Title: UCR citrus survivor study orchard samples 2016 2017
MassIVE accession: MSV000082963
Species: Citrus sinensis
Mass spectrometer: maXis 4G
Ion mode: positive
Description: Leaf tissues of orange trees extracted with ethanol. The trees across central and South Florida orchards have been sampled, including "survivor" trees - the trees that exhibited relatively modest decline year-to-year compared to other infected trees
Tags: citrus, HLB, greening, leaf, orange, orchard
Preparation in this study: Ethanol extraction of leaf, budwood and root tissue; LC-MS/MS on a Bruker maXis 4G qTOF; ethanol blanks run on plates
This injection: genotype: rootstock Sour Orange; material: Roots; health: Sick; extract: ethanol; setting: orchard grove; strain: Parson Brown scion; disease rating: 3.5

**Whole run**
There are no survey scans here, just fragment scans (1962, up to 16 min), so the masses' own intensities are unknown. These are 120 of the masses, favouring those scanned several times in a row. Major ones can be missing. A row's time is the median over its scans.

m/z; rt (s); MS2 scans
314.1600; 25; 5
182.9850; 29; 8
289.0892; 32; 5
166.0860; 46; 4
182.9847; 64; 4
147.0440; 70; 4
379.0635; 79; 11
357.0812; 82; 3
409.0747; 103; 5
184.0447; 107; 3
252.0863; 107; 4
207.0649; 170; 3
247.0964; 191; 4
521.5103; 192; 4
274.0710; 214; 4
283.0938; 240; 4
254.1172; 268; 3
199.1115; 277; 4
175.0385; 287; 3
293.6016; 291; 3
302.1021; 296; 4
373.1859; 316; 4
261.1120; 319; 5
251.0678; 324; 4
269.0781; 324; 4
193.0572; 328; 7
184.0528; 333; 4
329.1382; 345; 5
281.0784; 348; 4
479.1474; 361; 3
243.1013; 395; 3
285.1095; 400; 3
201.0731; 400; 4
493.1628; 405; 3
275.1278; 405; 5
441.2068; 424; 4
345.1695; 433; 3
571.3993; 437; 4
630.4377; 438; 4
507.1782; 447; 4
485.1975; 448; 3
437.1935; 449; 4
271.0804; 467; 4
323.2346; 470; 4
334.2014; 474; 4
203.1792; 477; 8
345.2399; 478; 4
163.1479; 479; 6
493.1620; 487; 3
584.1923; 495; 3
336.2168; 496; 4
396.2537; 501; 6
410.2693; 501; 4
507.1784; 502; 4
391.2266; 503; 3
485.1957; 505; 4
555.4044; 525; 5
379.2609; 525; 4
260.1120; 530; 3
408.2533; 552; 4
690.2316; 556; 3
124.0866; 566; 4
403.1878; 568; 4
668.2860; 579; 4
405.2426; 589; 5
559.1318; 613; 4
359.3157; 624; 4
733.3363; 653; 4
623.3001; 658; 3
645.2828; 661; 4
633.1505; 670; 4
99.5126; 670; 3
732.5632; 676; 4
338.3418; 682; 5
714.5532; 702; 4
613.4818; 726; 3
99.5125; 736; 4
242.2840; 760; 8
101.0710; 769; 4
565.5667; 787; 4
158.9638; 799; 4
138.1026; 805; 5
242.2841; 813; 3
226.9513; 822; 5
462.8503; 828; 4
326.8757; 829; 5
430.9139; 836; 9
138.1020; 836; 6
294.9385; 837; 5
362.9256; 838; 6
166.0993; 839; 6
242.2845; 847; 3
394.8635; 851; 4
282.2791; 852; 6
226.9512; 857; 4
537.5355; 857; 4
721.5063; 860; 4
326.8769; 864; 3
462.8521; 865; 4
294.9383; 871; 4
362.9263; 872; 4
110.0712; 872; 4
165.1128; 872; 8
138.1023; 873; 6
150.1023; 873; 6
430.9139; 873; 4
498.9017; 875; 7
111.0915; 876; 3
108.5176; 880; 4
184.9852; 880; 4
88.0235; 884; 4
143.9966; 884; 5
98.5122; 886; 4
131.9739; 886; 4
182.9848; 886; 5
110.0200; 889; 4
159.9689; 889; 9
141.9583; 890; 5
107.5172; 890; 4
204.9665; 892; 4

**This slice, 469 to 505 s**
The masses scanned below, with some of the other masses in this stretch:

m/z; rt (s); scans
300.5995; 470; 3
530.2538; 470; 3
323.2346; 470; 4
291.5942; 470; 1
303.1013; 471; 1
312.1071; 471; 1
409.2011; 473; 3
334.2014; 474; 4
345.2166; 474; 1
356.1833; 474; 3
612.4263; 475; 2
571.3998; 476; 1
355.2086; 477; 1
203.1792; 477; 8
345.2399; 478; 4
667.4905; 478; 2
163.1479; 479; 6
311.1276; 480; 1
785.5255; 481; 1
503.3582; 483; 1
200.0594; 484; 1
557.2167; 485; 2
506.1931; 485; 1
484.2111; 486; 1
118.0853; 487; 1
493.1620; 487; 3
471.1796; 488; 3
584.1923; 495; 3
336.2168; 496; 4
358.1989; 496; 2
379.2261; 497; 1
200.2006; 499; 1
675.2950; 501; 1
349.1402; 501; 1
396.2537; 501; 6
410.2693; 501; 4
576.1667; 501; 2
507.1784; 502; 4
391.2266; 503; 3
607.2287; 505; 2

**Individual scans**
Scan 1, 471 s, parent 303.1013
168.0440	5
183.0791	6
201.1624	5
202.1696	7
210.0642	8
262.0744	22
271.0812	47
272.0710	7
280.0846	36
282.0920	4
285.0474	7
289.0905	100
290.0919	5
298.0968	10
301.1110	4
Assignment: Likely metal adduct ion. Estimated probability 0.60.

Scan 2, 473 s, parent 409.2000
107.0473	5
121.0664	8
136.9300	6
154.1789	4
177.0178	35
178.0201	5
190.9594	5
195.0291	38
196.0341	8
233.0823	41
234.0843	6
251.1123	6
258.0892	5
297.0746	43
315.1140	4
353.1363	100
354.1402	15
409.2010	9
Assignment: [M+H]+ of C25H28O5; best candidate, uncertain: 6,8-Diprenylnaringenin, CC(C)=CCc1c(O)c(CC=C(C)C)c2c(c1O)C(=O)CC(c1ccc(O)cc1)O2. Estimated probability 0.70. Class: Flavonoids.
Structure candidates for C25H28O5 [M+H]+, most likely first: 70% 6,8-Diprenylnaringenin, CC(C)=CCc1c(O)c(CC=C(C)C)c2c(c1O)C(=O)CC(c1ccc(O)cc1)O2; 6% CC(C)=CCc1c(O)c(CC=C(C)C)c2c(c1O)C(=O)C(c1ccc(O)cc1)CO2; 24% none of these
Peak assignments: 177.0178 C9H5O4+; 195.0291 C9H7O5+; 233.0823 C13H13O4+; 297.0746 C17H13O5+; 353.1363 C21H21O5+; 409.2010 C25H29O5+ precursor

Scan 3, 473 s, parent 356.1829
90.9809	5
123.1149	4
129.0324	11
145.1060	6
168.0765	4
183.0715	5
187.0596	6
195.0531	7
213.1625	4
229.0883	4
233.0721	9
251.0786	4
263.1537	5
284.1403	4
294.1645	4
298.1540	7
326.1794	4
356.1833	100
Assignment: Tentative composition C19H27NNaO4+. Another ion of the same compound would help confirm this.

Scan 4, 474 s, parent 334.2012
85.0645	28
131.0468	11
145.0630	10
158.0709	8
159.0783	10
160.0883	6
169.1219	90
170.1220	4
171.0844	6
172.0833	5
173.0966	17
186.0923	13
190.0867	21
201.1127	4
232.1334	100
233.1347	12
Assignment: Likely formula C19H27NO4 ([M+H]+, ion C19H28NO4+). Estimated probability 0.86.
Peak assignments: 85.0645 C5H9O+; 169.1219 C10H17O2+; 173.0966 C12H13O+; 186.0923 C12H12NO+; 190.0867 C11H12NO2+; 201.1127 C10H17O4+; 232.1334 C14H18NO2+

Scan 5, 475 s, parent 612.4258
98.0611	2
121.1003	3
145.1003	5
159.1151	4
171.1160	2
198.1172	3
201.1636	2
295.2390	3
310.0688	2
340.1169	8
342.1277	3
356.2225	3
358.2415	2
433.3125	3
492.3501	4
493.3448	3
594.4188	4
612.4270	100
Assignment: Tentative composition C37H58NO6+. This scan alone may not settle the call. Estimated probability 0.71.
Peak assignments: 98.0611 C5H8NO+; 121.1003 C9H13+; 145.1003 C11H13+; 171.1160 C13H15+; 201.1636 C15H21+; 295.2390 C22H31+; 356.2225 C22H30NO3+; 433.3125 C30H41O2+; 492.3501 C32H46NO3+; 493.3448 C36H45O+; 594.4188 C37H56NO5+; 612.4270 C37H58NO6+ precursor

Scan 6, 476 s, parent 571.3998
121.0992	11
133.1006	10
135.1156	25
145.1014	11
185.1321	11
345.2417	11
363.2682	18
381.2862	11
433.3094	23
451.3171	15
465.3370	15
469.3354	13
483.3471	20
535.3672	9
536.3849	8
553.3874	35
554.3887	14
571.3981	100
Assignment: Tentative composition C35H55O6+. Estimated probability 0.63.
Peak assignments: 133.1006 C10H13+; 135.1156 C10H15+; 145.1014 C11H13+; 185.1321 C14H17+; 345.2417 C22H33O3+; 363.2682 C26H35O+; 451.3171 C30H43O3+; 465.3370 C31H45O3+; 483.3471 C31H47O4+; 553.3874 C35H53O5+; 571.3981 C35H55O6+ precursor

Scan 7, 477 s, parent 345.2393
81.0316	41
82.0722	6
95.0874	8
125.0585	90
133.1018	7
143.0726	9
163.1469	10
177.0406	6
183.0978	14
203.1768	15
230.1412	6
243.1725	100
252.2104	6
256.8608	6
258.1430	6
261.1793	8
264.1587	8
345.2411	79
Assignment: Likely formula C20H34O3 ([M+Na]+, ion C20H34NaO3+). Estimated probability 0.81.
Structure candidates for C20H34O3 [M+Na]+, most likely first: 11% CC(C)CC(=O)OC1CC2(C)OC(C)(C)C1CC1C(C)CCC12; 5% CC1=CCC2(C)CCC(O)(C(C)C)C2C(OC(=O)CC(C)C)C1; 4% CCC(C)C(=O)OC(C)(C)C12CC3CC(C1)C(C(C)(C)O)(C3)C2; 80% none of these
Peak assignments: 81.0316 C3H6NaO+; 133.1018 C10H13+; 183.0978 C8H16NaO3+; 345.2411 C20H34NaO3+ precursor

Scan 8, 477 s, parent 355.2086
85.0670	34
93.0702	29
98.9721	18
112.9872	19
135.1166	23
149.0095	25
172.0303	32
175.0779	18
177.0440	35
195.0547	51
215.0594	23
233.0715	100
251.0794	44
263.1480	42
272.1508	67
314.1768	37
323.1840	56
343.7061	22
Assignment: Neutral losses: CH4O to 323.1840. Low-mass fragments fit 135.1166 C10H15+, 93.0702 C7H9+.

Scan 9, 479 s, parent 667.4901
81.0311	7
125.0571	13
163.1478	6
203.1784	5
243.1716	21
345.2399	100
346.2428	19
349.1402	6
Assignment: Elutes with scan 7, and together they fit one molecule, C20H34O3, as [M+Na]+ there and [2M+Na]+ here. The ion is then C40H68NaO6+.
Peak assignments: 81.0311 C3H6NaO+; 125.0571 C5H10NaO2+; 163.1478 C12H19+; 243.1716 C15H24NaO+

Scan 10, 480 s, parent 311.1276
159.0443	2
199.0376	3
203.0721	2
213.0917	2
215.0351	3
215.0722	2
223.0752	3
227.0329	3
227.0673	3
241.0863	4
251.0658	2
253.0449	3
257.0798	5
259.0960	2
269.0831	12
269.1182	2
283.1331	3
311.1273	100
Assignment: Likely formula C19H18O4 ([M+H]+, ion C19H19O4+). Estimated probability 0.77.
Peak assignments: 159.0443 C10H7O2+; 199.0376 C12H7O3+; 213.0917 C14H13O2+; 215.0351 C12H7O4+; 223.0752 C15H11O2+; 227.0329 C13H7O4+; 241.0863 C15H13O3+; 257.0798 C15H13O4+; 259.0960 C15H15O4+; 269.1182 C17H17O3+; 283.1331 C18H19O3+; 311.1273 C19H19O4+ precursor

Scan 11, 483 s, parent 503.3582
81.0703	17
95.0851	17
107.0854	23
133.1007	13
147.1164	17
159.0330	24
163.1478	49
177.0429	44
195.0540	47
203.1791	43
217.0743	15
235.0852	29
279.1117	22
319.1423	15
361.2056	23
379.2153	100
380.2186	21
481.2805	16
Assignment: Low-mass fragments fit 163.1478 C12H19+, 107.0854 C8H11+, 81.0703 C6H9+.

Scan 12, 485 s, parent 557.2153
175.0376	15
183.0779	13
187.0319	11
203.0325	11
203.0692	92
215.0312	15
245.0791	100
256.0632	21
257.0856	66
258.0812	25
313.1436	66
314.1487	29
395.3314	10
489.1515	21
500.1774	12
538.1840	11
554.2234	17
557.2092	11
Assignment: Likely formula C33H32O8 ([M+H]+, ion C33H33O8+). This scan alone may not settle the call. Estimated probability 0.91.
Structure candidates for C33H32O8 [M+H]+, most likely first: 17% C=CC(C)(C)c1c2c(c(OC3c4c(ccc5ccc(=O)oc45)OC(C)(C)C3O)c3ccc(=O)oc13)C=CC(C)(C)O2; 83% none of these
Peak assignments: 175.0376 C10H7O3+; 203.0325 C11H7O4+; 203.0692 C12H11O3+; 245.0791 C14H13O4+; 313.1436 C19H21O4+; 489.1515 C28H25O8+

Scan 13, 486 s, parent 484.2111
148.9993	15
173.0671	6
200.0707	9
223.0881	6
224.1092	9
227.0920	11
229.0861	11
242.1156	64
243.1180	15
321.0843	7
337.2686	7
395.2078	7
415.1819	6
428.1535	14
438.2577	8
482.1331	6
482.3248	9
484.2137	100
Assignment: Tentative composition C30H30NO5+. This scan alone may not settle the call. Estimated probability 0.83.
Peak assignments: 200.0707 C12H10NO2+; 227.0920 C11H15O5+; 229.0861 C14H13O3+; 242.1156 C15H16NO2+; 484.2137 C30H30NO5+ precursor

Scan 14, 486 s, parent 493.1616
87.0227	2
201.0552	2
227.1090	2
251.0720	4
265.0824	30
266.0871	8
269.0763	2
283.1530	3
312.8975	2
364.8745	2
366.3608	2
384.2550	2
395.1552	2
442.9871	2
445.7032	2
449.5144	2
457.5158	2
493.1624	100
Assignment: Likely formula C29H26O6 ([M+Na]+, ion C29H26NaO6+). This scan alone may not settle the call. Estimated probability 0.77.
Peak assignments: 201.0552 C12H9O3+; 251.0720 C16H11O3+; 265.0824 C15H14NaO3+; 269.0763 C14H14NaO4+; 493.1624 C29H26NaO6+ precursor

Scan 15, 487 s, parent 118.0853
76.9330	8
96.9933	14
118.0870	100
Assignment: Tentative composition C5H12NO2+. This scan alone may not settle the call.

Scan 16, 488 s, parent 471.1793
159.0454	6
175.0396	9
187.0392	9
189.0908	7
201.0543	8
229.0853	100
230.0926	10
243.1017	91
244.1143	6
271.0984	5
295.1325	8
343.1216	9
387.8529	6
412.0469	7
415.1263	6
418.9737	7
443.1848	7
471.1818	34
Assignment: Appears at about the same time as scan 14, and together they fit one molecule, C29H26O6, as [M+Na]+ there and [M+H]+ here. From this scan alone: Tentative composition C24H32KO7+. Estimated probability 0.57.
Peak assignments: 175.0396 C10H7O3+; 187.0392 C11H7O3+; 189.0908 C12H13O2+; 201.0543 C12H9O3+; 243.1017 C15H15O3+; 271.0984 C16H15O4+; 443.1848 C23H32KO6+; 471.1818 C24H32KO7+ precursor

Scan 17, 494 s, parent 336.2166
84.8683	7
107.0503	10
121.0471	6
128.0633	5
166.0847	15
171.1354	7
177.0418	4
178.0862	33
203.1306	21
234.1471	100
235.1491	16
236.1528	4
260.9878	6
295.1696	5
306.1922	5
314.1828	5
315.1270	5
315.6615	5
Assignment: Tentative composition C19H30NO4+. Estimated probability 0.59.
Peak assignments: 107.0503 C7H7O+; 166.0847 C9H12NO2+; 178.0862 C10H12NO2+; 234.1471 C14H20NO2+

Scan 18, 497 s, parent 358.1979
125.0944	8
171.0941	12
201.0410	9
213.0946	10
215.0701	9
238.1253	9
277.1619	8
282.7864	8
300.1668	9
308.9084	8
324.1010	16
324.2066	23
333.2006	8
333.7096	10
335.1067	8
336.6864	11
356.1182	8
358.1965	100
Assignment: The ion is C19H29NNaO4+. Another ion of the same compound would help confirm this.

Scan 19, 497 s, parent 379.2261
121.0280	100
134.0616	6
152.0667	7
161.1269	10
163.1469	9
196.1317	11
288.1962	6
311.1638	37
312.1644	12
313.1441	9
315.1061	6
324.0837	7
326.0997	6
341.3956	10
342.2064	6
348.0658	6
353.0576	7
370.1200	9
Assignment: Tentative composition C25H31O3+. Another ion of the same compound would help confirm this. Estimated probability 0.84.
Peak assignments: 121.0280 C7H5O2+; 163.1469 C12H19+; 311.1638 C20H23O3+

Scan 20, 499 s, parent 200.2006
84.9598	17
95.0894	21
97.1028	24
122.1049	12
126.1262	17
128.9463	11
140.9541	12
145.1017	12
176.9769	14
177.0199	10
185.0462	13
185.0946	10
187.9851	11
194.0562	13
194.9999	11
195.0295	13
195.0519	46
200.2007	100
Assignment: Tentative composition C12H26NO+. This scan alone may not settle the call. Much of the strong signal is not assigned to this ion.

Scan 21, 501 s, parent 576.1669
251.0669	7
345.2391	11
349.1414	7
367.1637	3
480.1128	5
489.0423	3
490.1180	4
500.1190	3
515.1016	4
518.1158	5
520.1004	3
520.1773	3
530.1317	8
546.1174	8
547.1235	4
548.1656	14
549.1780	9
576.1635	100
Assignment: Neutral losses: C4H8 to 520.1004.

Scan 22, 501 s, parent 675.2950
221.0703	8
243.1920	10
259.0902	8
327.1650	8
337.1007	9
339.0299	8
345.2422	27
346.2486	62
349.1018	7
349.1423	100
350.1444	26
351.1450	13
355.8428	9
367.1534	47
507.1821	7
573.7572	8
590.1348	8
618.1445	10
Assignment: The ion is C40H44NaO8+. This scan alone may not settle the call. Estimated probability 0.92.
Peak assignments: 351.1450 C18H23O7+; 507.1821 C32H27O6+

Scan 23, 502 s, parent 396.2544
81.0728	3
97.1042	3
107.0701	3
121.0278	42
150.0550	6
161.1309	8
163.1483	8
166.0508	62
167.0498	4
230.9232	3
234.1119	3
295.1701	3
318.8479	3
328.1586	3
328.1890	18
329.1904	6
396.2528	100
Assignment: Tentative composition C25H34NO3+. Estimated probability 0.89.
Peak assignments: 107.0701 C4H11O3+; 121.0278 C7H5O2+; 150.0550 C8H8NO2+; 161.1309 C12H17+; 163.1483 C12H19+; 166.0508 C8H8NO3+; 167.0498 C12H7O+; 234.1119 C13H16NO3+; 295.1701 C20H23O2+; 328.1890 C20H26NO3+; 396.2528 C25H34NO3+ precursor

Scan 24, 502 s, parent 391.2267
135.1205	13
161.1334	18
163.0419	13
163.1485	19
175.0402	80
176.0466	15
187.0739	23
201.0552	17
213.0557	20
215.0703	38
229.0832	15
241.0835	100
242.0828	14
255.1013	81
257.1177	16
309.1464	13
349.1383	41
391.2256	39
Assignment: Tentative composition C26H31O3+. This scan alone may not settle the call. Estimated probability 0.75.
Peak assignments: 161.1334 C12H17+; 163.1485 C12H19+; 175.0402 C10H7O3+; 187.0739 C12H11O2+; 201.0552 C12H9O3+; 213.0557 C13H9O3+; 215.0703 C13H11O3+; 241.0835 C15H13O3+; 255.1013 C16H15O3+; 257.1177 C16H17O3+; 309.1464 C20H21O3+; 391.2256 C26H31O3+ precursor

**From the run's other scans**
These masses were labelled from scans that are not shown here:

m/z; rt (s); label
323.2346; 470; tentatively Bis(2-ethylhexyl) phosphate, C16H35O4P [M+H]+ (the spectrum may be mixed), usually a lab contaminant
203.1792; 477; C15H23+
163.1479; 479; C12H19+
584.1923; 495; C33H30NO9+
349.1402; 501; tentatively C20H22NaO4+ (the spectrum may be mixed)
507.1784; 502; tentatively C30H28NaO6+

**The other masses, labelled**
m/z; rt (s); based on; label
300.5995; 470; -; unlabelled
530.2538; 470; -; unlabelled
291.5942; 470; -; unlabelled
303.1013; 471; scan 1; probably a metal adduct ion
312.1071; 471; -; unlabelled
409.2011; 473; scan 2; tentatively 6,8-Diprenylnaringenin, C25H28O5 [M+H]+
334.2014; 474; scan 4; probably C19H27NO4 [M+H]+
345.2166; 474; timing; probably [M+Na]+ of the molecule that gives 323.2346 (tentatively Bis(2-ethylhexyl) phosphate), usually a lab contaminant
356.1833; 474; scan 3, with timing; probably [M+Na]+ of the molecule that gives 334.2014 (C19H27NO4)
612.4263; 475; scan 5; tentatively C37H58NO6+
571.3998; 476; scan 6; tentatively C35H55O6+
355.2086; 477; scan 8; unlabelled
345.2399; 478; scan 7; probably C20H34O3 [M+Na]+
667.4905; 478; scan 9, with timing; probably [2M+Na]+ of the molecule that gives 345.2399 (C20H34O3)
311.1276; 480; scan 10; probably C19H18O4 [M+H]+
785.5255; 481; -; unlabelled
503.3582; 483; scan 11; unlabelled
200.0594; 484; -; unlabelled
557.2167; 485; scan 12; probably C33H32O8 [M+H]+
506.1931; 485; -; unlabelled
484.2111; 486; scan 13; tentatively C30H30NO5+
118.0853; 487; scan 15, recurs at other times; tentatively C5H12NO2+ (perhaps background, or a peak's tail)
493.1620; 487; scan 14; probably C29H26O6 [M+Na]+
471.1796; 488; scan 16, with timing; tentatively C24H32KO7+, though it may just be [M+H]+ of the molecule that gives 493.1620 (C29H26O6)
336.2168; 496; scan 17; tentatively C19H30NO4+
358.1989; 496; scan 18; probably C19H29NNaO4+
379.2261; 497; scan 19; tentatively C25H31O3+
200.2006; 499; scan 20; tentatively C12H26NO+ (the spectrum may be mixed)
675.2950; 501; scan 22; probably C40H44NaO8+
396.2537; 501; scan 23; tentatively C25H34NO3+
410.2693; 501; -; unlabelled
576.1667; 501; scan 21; unlabelled
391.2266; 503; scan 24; tentatively C26H31O3+
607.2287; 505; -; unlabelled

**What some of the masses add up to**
- At 470 s, 2 masses probably come from one molecule, tentatively Bis(2-ethylhexyl) phosphate (C16H35O4P), usually a lab contaminant: 323.2346 [M+H]+ and 345.2166 [M+Na]+.
- At 474 s, 2 masses probably come from one molecule, C19H27NO4: 334.2014 [M+H]+ and 356.1833 [M+Na]+.
- At 478 s, 2 masses probably come from one molecule, C20H34O3: 345.2399 [M+Na]+ and 667.4905 [2M+Na]+.